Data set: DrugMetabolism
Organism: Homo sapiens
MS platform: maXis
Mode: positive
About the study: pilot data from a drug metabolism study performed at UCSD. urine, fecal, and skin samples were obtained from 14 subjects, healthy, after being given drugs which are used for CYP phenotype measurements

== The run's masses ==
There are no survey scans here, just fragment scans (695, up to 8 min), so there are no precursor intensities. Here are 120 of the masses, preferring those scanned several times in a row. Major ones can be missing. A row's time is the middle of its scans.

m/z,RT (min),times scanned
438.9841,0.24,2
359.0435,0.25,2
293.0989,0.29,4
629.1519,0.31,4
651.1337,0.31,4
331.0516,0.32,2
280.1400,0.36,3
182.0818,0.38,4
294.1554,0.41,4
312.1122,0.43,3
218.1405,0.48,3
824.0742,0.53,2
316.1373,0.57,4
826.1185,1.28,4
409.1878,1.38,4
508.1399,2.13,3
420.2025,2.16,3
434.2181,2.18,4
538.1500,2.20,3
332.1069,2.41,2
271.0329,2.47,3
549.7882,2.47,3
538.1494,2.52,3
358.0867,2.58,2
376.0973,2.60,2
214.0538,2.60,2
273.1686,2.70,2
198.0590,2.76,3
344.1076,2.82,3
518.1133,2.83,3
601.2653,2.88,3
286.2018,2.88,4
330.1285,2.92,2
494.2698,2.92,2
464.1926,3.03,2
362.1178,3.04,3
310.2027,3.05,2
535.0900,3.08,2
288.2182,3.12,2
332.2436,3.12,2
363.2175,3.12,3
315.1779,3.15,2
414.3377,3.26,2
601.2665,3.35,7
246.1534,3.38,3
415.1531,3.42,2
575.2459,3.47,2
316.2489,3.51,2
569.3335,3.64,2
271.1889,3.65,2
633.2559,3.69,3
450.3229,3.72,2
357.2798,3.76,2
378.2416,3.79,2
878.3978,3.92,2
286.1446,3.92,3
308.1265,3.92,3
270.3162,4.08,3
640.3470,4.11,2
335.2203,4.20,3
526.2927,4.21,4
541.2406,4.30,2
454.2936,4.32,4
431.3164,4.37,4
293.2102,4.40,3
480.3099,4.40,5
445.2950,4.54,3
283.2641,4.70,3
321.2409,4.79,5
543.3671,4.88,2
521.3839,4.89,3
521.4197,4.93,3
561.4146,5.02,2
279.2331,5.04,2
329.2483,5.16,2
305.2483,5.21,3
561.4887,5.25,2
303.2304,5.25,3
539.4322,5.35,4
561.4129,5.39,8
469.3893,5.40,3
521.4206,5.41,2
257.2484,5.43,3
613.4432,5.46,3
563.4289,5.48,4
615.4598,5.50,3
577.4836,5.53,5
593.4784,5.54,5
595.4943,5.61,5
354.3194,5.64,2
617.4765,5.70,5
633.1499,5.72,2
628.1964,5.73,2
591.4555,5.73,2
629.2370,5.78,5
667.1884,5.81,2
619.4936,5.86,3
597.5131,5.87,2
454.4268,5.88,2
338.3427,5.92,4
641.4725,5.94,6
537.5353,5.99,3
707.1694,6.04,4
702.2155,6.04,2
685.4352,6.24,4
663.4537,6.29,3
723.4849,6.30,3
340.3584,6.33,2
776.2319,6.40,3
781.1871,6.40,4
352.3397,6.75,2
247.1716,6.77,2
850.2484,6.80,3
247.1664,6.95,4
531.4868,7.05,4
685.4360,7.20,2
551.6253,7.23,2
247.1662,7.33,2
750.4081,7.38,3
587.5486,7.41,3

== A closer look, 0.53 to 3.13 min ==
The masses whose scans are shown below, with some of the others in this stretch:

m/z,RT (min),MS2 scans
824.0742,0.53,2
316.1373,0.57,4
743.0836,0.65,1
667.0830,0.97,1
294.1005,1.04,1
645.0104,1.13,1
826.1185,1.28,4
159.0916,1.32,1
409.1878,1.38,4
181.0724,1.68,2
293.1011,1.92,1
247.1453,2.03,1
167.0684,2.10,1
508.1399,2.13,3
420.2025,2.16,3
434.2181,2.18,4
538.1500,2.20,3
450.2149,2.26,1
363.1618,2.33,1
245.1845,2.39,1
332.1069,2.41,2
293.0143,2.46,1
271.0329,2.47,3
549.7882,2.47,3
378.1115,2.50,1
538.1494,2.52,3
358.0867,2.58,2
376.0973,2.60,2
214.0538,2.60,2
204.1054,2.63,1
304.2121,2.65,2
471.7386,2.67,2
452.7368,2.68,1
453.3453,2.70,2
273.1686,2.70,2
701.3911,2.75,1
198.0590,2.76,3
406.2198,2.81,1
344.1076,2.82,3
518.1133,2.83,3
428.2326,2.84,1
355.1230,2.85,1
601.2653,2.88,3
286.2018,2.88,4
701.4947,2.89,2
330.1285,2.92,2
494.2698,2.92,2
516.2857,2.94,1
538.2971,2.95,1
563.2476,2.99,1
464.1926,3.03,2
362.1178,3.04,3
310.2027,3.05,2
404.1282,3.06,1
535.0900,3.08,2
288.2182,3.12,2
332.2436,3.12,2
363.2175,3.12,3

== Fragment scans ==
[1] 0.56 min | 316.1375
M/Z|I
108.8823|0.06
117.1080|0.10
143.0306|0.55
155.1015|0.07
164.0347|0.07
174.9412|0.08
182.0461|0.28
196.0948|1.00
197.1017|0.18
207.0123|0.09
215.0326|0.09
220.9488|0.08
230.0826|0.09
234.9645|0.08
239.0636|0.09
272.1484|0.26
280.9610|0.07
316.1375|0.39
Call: Composition C12H23NNaO7+; not identified further. Confidence 0.91.
Peak formulas, by exact mass:
- m/z 143.0306 C4H8NaO4+ loss of C8H15NO3
- m/z 164.0347 C8H6NO3+
- m/z 196.0948 C8H15NNaO3+ loss of C4H8O4
- m/z 197.1017 C7H17O6+ loss of C5H6NNaO
- m/z 316.1375 precursor

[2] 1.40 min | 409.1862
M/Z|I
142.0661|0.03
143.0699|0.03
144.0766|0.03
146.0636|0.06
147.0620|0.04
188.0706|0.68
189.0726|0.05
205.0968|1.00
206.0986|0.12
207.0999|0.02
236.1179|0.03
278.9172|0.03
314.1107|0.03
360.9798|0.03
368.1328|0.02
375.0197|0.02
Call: Composition C22H25N4O4+; not identified further. Confidence 0.99. Class: Indoles and derivatives.
Peak formulas, by exact mass:
- m/z 188.0706 C11H10NO2+
- m/z 205.0968 C11H13N2O2+

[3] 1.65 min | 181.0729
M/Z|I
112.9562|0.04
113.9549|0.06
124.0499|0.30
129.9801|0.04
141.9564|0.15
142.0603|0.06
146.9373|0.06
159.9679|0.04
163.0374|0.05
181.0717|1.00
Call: Ion C7H9N4O2+, likely [M+H]+ of C7H8N4O2; structure open. Confidence 0.99.
Chance of each structure for C7H8N4O2 [M+H]+:
- Theophylline, Cn1c(=O)c2[nH]cnc2n(C)c1=O 0.49
- 1,9-dimethyl-7H-purine-6,8-dione, Cn1cnc2c([nH]c(=O)n2C)c1=O 0.13
- Cn1c2ncnc-2c(O)n(C)c1=O 0.08
- something else 0.30
Peak formulas, by exact mass:
- m/z 124.0499 C5H6N3O+ loss of C2H3NO
- m/z 142.0603 C5H8N3O2+ loss of C2HN
- m/z 163.0374 C7H5N3O2+•
- m/z 181.0717 precursor

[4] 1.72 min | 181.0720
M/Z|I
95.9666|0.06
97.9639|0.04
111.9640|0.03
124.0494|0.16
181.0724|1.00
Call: Ion formula probably C7H9N4O2+.

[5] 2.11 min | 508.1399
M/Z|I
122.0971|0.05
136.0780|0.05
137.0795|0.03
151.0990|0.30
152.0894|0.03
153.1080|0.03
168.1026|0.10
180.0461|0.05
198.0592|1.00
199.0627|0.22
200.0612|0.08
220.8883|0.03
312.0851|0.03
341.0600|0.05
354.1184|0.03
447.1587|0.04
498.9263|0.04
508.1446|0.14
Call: Ion formula probably C22H26N3O9S+. Confidence 0.54.
Chance of each structure for C22H25N3O9S [M+H]+:
- COc1c(C)cnc(CS(=O)c2nc3ccc(OC4OC(C(=O)O)C(O)C(O)C4O)cc3[nH]2)c1C (in silico) 0.14
- something else 0.86
Peak formulas, by exact mass:
- m/z 122.0971 C8H12N+
- m/z 136.0780 C5H14NOS+
- m/z 151.0990 C9H13NO+•
- m/z 168.1026 C9H14NO2+
- m/z 198.0592 C9H12NO2S+

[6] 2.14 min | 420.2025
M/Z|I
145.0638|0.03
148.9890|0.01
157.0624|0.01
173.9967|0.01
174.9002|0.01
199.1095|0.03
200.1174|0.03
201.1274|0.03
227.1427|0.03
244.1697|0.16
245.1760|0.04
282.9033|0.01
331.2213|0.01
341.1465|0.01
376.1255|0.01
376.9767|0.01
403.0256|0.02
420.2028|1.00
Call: Ion C22H30NO7+, likely [M+H]+ of C22H29NO7; structure open. Confidence 0.79.
Chance of each structure for C22H29NO7 [M+H]+:
- O=C(O)C1OC(Oc2ccc3c(c2)C24CCCCC2C(C3)NCC4)C(O)C(O)C1O 0.49
- O=C(O)C1OC(Oc2ccc3c(c2)C24CCNC(CC2)CC4CC3)C(O)C(O)C1O 0.12
- something else 0.39
Peak formulas, by exact mass:
- m/z 145.0638 C10H9O+
- m/z 201.1274 C14H17O+
- m/z 227.1427 C16H19O+ loss of C6H11NO6
- m/z 244.1697 C16H22NO+ loss of C6H8O6
- m/z 420.2028 precursor

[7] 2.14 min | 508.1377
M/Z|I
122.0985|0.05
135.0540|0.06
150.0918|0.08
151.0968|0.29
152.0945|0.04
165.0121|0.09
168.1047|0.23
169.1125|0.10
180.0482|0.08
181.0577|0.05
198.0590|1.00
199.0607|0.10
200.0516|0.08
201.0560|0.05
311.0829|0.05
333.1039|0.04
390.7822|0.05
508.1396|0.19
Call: Ion formula probably C22H26N3O9S+. Confidence 0.54.
Chance of each structure for C22H25N3O9S [M+H]+:
- COc1c(C)cnc(CS(=O)c2nc3ccc(OC4OC(C(=O)O)C(O)C(O)C4O)cc3[nH]2)c1C (in silico) 0.14
- something else 0.86
Peak formulas, by exact mass:
- m/z 150.0918 C9H12NO+
- m/z 151.0968 C6H15O4+
- m/z 165.0121 C7H5N2OS+
- m/z 180.0482 C9H10NOS+
- m/z 198.0590 C9H12NO2S+
- m/z 333.1039 C20H17N2OS+
- m/z 508.1396 precursor

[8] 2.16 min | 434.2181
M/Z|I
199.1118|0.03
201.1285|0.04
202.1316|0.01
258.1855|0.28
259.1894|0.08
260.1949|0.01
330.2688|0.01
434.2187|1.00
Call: [M+H]+ of C23H31NO7; a weak lead is dextrorphan O-glucuronide, CN1CCC23CCCCC2C1Cc1ccc(OC2OC(C(=O)O)C(O)C(O)C2O)cc13 or something close to it. Confidence 0.68. Class: Morphinans.
Peak formulas, by exact mass:
- m/z 199.1118 C14H15O+
- m/z 258.1855 C17H24NO+ loss of C6H8O6
- m/z 434.2187 precursor

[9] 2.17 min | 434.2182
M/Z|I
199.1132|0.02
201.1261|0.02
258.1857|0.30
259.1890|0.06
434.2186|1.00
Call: [M+H]+ of C23H31NO7; a weak lead is dextrorphan O-glucuronide, CN1CCC23CCCCC2C1Cc1ccc(OC2OC(C(=O)O)C(O)C(O)C2O)cc13 or something close to it. Confidence 0.68. Class: Morphinans.
Peak formulas, by exact mass:
- m/z 201.1261 C14H17O+
- m/z 258.1857 C17H24NO+ loss of C6H8O6
- m/z 434.2186 precursor

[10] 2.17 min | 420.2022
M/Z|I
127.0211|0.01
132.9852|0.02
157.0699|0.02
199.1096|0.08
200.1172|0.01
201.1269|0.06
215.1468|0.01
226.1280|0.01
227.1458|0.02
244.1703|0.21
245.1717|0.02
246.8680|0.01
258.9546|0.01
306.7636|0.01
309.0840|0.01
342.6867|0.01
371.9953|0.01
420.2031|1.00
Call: Ion C22H30NO7+, likely [M+H]+ of C22H29NO7; structure open. A better scan would help confirm this. Confidence 0.74.
Chance of each structure for C22H29NO7 [M+H]+:
- O=C(O)C1OC(Oc2ccc3c(c2)C24CCCCC2C(C3)NCC4)C(O)C(O)C1O 0.35
- O=C(O)C1OC(Oc2ccc3c(c2)C24CCNC(CC2)CC4CC3)C(O)C(O)C1O 0.09
- something else 0.56
Peak formulas, by exact mass:
- m/z 201.1269 C14H17O+
- m/z 226.1280 C8H20NO6+ loss of C14H10O
- m/z 244.1703 C16H22NO+ loss of C6H8O6
- m/z 420.2031 precursor

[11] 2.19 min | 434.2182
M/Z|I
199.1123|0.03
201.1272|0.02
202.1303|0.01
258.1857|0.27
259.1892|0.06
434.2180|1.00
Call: [M+H]+ of C23H31NO7; a weak lead is dextrorphan O-glucuronide, CN1CCC23CCCCC2C1Cc1ccc(OC2OC(C(=O)O)C(O)C(O)C2O)cc13 or something close to it. Confidence 0.68. Class: Morphinans.
Peak formulas, by exact mass:
- m/z 199.1123 C14H15O+
- m/z 201.1272 C14H17O+
- m/z 258.1857 C17H24NO+ loss of C6H8O6
- m/z 434.2180 precursor

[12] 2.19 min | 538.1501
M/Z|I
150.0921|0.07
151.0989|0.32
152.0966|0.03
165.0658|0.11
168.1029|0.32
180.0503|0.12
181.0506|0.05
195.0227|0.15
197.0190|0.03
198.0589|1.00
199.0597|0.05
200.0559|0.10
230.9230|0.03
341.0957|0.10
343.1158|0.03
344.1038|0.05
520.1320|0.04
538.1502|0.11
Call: Ion formula probably C23H28N3O10S+. Confidence 0.58.
Peak formulas, by exact mass:
- m/z 150.0921 C9H12NO+
- m/z 151.0989 C9H13NO+•
- m/z 165.0658 C8H9N2O2+
- m/z 180.0503 C5H10NO6+
- m/z 198.0589 C9H12NO2S+
- m/z 200.0559 C8H10NO5+
- m/z 344.1038 C20H14N3O3+
- m/z 538.1502 precursor

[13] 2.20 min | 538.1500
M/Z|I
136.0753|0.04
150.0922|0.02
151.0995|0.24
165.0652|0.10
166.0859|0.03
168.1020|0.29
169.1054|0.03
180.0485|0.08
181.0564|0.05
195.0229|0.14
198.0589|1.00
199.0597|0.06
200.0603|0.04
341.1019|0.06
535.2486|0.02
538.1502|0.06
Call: Ion formula probably C23H28N3O10S+. Confidence 0.58.
Peak formulas, by exact mass:
- m/z 151.0995 C9H13NO+•
- m/z 165.0652 C8H9N2O2+
- m/z 168.1020 C9H14NO2+
- m/z 180.0485 C9H10NOS+
- m/z 198.0589 C9H12NO2S+
- m/z 538.1502 precursor

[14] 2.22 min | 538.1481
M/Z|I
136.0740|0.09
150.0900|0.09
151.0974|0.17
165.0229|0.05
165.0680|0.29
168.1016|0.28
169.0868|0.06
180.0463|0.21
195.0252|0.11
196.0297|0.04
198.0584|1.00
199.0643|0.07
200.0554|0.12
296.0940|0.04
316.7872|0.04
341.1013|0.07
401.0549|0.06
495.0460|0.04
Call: Ion formula probably C23H28N3O10S+. Confidence 0.58.
Peak formulas, by exact mass:
- m/z 168.1016 C9H14NO2+
- m/z 169.0868 C9H13O3+
- m/z 198.0584 C9H12NO2S+
- m/z 200.0554 C8H10NO5+
- m/z 401.0549 C16H17O10S+ loss of C7H11N3

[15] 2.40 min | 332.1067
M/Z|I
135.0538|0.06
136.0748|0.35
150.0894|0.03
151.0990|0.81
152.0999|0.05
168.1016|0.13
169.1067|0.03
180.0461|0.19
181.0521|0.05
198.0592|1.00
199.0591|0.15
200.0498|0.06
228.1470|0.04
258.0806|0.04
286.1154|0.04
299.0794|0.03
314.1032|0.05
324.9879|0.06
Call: [M+H]+ of C16H17N3O3S, probably COc1c(C)cnc(CS(=O)c2nc3ccc(O)cc3[nH]2)c1C. Confidence 0.73. Class: Benzimidazoles.
Chance of each structure for C16H17N3O3S [M+H]+:
- COc1c(C)cnc(CS(=O)c2nc3ccc(O)cc3[nH]2)c1C 0.73
- COc1c(C)cnc(CS(=O)c2nc3c([nH]2)C=CCC3=O)c1C 0.03
- something else 0.24
Peak formulas, by exact mass:
- m/z 136.0748 C8H10NO+ (piece *c1ncc(C)c(OC)c1C)
- m/z 151.0990 C9H13NO+•
- m/z 168.1016 C9H14NO2+ loss of C7H4N2OS
- m/z 198.0592 C9H12NO2S+ (piece *S(=O)Cc1ncc(C)c(OC)c1C)

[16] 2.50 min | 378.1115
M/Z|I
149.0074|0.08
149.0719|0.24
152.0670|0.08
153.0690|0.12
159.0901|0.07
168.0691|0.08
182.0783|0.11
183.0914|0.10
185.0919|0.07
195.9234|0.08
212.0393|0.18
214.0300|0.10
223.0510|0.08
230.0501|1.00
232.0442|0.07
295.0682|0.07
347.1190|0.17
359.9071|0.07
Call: Ion C17H20N3O5S+, likely [M+H]+ of C17H19N3O5S; structure open. Confidence 0.80.
Chance of each structure for C17H19N3O5S [M+H]+:
- COc1ccc2nc(S(=O)Cc3ncc(CO)c(OC)c3CO)[nH]c2c1 (in silico) 0.09
- COc1ccc2nc(S(=O)(=O)Cc3ncc(CO)c(OC)c3C)[nH]c2c1 0.06
- COc1ccc2nc(S(=O)Cc3c(C)c(OC)c(CO)c[n+]3[O-])[nH]c2c1 (in silico) 0.05
- COc1ccc2nc(S(=O)Cc3c(CO)c(OC)c(C)c[n+]3[O-])[nH]c2c1 (in silico) 0.04
- something else 0.76
Peak formulas, by exact mass:
- m/z 152.0670 C3H10N3O4+
- m/z 168.0691 C5H14NO3S+
- m/z 183.0914 C12H11N2+ loss of C5H9NO5S
- m/z 185.0919 C8H13N2O3+ loss of C9H7NO2S
- m/z 212.0393 C12H8N2S+•
- m/z 230.0501 C12H10N2OS+•

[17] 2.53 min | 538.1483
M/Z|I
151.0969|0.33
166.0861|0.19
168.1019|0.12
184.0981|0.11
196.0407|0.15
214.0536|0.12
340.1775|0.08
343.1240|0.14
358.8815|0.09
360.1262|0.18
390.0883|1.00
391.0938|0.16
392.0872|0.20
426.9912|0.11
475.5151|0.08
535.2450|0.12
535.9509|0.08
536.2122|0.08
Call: [M+H]+ of C23H27N3O10S; a weak lead is COc1ccc2nc(S(=O)Cc3ncc(COC4OC(C(=O)O)C(O)C(O)C4O)c(OC)c3C)[nH]c2c1 or something close to it. Confidence 0.58.
Chance of each structure for C23H27N3O10S [M+H]+:
- COc1ccc2nc(S(=O)Cc3ncc(COC4OC(C(=O)O)C(O)C(O)C4O)c(OC)c3C)[nH]c2c1 0.45
- something else 0.55
Peak formulas, by exact mass:
- m/z 151.0969 C6H15O4+
- m/z 166.0861 C9H12NO2+
- m/z 168.1019 C9H14NO2+
- m/z 214.0536 C9H12NO3S+
- m/z 360.1262 C19H22NO4S+ loss of C4H6N2O6
- m/z 392.0872 C20H14N3O6+

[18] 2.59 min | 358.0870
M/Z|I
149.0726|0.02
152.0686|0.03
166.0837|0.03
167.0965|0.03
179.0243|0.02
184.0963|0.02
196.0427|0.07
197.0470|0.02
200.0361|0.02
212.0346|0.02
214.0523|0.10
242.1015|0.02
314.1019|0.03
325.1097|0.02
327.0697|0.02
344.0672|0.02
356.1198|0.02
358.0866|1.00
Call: Ion formula probably C17H16N3O4S+.

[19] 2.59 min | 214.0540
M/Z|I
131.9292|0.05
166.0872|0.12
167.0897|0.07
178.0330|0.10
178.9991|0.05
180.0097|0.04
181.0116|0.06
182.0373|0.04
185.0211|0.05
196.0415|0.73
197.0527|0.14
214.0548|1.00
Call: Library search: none. Ranked ion formulas (unconfirmed): C9H12NO3S+ 0.52. The first would be C9H11NO3S as [M+H]+. If C9H12NO3S+: assigned product ions: 196.0415 C9H10NO2S+, 178.0330 C9H8NOS+. Losses from the precursor: 2 H2O to 178.0330.

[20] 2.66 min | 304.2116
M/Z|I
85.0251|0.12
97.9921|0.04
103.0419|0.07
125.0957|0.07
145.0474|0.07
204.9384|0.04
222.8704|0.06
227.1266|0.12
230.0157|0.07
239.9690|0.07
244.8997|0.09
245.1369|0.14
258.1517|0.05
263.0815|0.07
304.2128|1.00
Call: Ion formula probably C15H30NO5+. A better scan would help confirm this.

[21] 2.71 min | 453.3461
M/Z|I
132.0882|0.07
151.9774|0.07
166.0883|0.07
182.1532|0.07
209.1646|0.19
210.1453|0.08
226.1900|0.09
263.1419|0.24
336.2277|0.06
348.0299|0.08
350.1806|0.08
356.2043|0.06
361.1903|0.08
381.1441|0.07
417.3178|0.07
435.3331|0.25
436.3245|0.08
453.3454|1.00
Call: Ion formula probably C24H45N4O4+. A better scan would help confirm this.

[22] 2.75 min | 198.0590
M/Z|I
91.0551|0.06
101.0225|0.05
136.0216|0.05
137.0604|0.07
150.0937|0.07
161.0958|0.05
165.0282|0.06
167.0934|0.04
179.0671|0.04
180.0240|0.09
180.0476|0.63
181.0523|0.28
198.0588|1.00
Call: Ion C9H12NO2S+, likely [M+H]+ of C9H11NO2S; structure open. A better scan would help confirm this. Confidence 0.76.
Peak formulas, by exact mass:
- m/z 91.0551 C7H7+ loss of C2H5NO2S
- m/z 136.0216 C7H6NS+ loss of C2H6O2
- m/z 137.0604 C8H9O2+ loss of CH3NS
- m/z 180.0240 C9H8O2S+•
- m/z 180.0476 C9H10NOS+ loss of H2O
- m/z 198.0588 precursor

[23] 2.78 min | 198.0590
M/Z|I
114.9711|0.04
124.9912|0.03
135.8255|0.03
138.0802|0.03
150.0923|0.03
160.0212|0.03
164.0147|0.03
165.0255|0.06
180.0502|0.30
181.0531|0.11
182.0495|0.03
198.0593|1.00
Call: Ion formula probably C9H12NO2S+. A better scan would help confirm this.

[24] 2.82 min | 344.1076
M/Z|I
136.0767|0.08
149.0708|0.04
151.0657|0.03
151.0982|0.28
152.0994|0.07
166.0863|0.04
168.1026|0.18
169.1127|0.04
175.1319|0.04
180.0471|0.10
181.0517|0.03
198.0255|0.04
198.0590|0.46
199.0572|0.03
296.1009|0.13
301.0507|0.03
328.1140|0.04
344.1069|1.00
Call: Ion C17H18N3O3S+, likely [M+H]+ of C17H17N3O3S; structure open. Confidence 0.79.
Peak formulas, by exact mass:
- m/z 149.0708 C8H9N2O+ loss of C9H9NO2S
- m/z 151.0982 C9H13NO+•
- m/z 166.0863 C9H12NO2+ loss of C8H6N2OS
- m/z 168.1026 C9H14NO2+ loss of C8H4N2OS
- m/z 180.0471 C9H10NOS+ loss of C8H8N2O2
- m/z 198.0590 C9H12NO2S+ loss of C8H6N2O
- m/z 199.0572 C13H11S+ loss of C4H7N3O3
- m/z 344.1069 precursor

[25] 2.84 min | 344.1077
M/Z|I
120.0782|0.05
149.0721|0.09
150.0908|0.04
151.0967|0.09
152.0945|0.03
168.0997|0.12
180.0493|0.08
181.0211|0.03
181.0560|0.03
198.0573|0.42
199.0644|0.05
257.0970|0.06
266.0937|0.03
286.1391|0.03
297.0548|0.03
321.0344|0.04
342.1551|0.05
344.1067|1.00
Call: Ion formula probably C17H18N3O3S+. Confidence 0.55.
Chance of each structure for C17H17N3O3S [M+H]+:
- COc1c(C)cnc(CS(=O)c2nnc(-c3ccccc3)o2)c1C 0.08
- COc1c(C)cnc(CS(=O)c2nc3ccc(C=O)cc3[nH]2)c1C 0.03
- something else 0.89
Peak formulas, by exact mass:
- m/z 150.0908 C9H12NO+ loss of C8H6N2O2S
- m/z 198.0573 C9H12NO2S+ loss of C8H6N2O
- m/z 257.0970 C14H15N3S+•
- m/z 344.1067 precursor

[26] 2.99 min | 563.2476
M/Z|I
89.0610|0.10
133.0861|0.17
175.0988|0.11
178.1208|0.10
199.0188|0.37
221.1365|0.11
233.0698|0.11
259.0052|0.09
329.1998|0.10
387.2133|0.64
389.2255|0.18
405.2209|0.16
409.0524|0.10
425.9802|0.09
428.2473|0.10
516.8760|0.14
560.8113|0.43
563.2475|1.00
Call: Ion formula probably C27H40NaO11+. Another ion of the same compound would help confirm this.

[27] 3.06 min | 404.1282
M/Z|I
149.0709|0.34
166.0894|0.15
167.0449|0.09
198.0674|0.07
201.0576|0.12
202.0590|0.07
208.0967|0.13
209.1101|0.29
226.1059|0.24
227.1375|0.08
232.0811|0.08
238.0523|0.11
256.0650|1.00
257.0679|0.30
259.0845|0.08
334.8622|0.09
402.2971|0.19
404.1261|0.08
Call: Ion formula probably C19H22N3O5S+. Confidence 0.64.
Chance of each structure for C19H21N3O5S [M+H]+:
- CCOC(=O)c1cnc(CS(=O)c2nc3ccc(OC)cc3[nH]2)c(C)c1OC (in silico) 0.11
- COc1ccc2nc(S(=O)Cc3ncc(COC(C)=O)c(OC)c3C)[nH]c2c1 (in silico) 0.05
- something else 0.84
Peak formulas, by exact mass:
- m/z 149.0709 C8H9N2O+
- m/z 167.0449 C7H7N2O3+
- m/z 201.0576 C9H13O3S+
- m/z 208.0967 C11H14NO3+ loss of C8H8N2O2S
- m/z 209.1101 C11H17N2S+ loss of C8H5NO5
- m/z 226.1059 C11H16NO4+ loss of C8H6N2OS
- m/z 238.0523 C11H12NO3S+ loss of C8H10N2O2
- m/z 256.0650 C11H14NO4S+ loss of C8H8N2O
- m/z 404.1261 precursor

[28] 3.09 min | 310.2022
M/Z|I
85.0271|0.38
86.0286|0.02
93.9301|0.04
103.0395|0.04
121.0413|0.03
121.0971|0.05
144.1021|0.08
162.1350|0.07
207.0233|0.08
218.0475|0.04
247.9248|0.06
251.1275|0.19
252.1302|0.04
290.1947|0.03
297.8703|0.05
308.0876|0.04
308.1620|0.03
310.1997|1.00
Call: [M+H]+ of CAR 10:3, C17H27NO4 (rule-based lipid annotation).
Peak formulas, by exact mass:
- m/z 103.0395 C4H7O3+
- m/z 144.1021 C7H14NO2+ loss of C10H14O2
- m/z 251.1275 C14H19O4+ loss of C3H9N
- m/z 310.1997 precursor

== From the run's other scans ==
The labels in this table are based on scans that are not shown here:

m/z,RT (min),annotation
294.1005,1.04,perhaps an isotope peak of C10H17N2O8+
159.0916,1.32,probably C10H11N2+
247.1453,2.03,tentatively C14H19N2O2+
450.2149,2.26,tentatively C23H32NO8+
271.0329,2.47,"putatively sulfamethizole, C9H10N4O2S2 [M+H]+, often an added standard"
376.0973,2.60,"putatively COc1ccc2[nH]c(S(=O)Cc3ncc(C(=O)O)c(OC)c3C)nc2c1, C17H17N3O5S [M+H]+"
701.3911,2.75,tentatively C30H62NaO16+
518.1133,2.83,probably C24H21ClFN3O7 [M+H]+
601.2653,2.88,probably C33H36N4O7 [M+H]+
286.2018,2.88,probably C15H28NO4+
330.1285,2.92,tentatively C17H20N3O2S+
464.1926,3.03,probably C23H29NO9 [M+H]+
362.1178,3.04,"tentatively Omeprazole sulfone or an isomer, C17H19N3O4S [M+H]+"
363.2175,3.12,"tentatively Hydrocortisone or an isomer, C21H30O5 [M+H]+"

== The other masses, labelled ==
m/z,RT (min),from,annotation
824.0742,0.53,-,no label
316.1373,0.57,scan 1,C12H23NNaO7+
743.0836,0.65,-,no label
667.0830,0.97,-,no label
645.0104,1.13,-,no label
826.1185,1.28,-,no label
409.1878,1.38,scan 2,C22H25N4O4+
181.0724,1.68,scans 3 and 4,probably C7H8N4O2 [M+H]+
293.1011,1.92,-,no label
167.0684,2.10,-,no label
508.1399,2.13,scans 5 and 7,tentatively C22H26N3O9S+
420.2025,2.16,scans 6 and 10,probably C22H29NO7 [M+H]+
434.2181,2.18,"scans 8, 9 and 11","tentatively dextrorphan O-glucuronide or an isomer, C23H31NO7 [M+H]+"
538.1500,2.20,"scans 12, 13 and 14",tentatively C23H28N3O10S+
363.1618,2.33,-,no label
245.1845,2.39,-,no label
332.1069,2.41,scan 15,"likely COc1c(C)cnc(CS(=O)c2nc3ccc(O)cc3[nH]2)c1C, C16H17N3O3S [M+H]+"
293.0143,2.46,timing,"probably [M+Na]+ of the molecule that gives 271.0329 (putatively sulfamethizole), often an added standard"
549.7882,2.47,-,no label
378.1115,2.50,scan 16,probably C17H19N3O5S [M+H]+
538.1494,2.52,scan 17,"tentatively COc1ccc2nc(S(=O)Cc3ncc(COC4OC(C(=O)O)C(O)C(O)C4O)c(OC)c3C)[nH]c2c1 or an isomer, C23H27N3O10S [M+H]+"
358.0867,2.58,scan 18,tentatively C17H16N3O4S+
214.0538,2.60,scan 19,no label
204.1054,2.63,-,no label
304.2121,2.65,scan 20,tentatively C15H30NO5+
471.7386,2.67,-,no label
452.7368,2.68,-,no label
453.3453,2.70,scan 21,tentatively C24H45N4O4+
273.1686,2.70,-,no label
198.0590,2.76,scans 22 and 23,probably C9H11NO2S [M+H]+
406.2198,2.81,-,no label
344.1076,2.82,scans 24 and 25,probably C17H17N3O3S [M+H]+
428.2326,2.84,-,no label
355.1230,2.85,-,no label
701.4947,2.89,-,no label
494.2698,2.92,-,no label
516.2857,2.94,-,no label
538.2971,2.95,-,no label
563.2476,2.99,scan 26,tentatively C27H40NaO11+
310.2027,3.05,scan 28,"CAR 10:3, C17H27NO4 [M+H]+"
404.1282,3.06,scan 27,tentatively C19H22N3O5S+
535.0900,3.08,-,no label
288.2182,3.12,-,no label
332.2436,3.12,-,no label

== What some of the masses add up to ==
- At 2.47 min, 2 masses probably come from one molecule, putatively sulfamethizole (C9H10N4O2S2), often an added standard: 271.0329 [M+H]+ and 293.0143 [M+Na]+.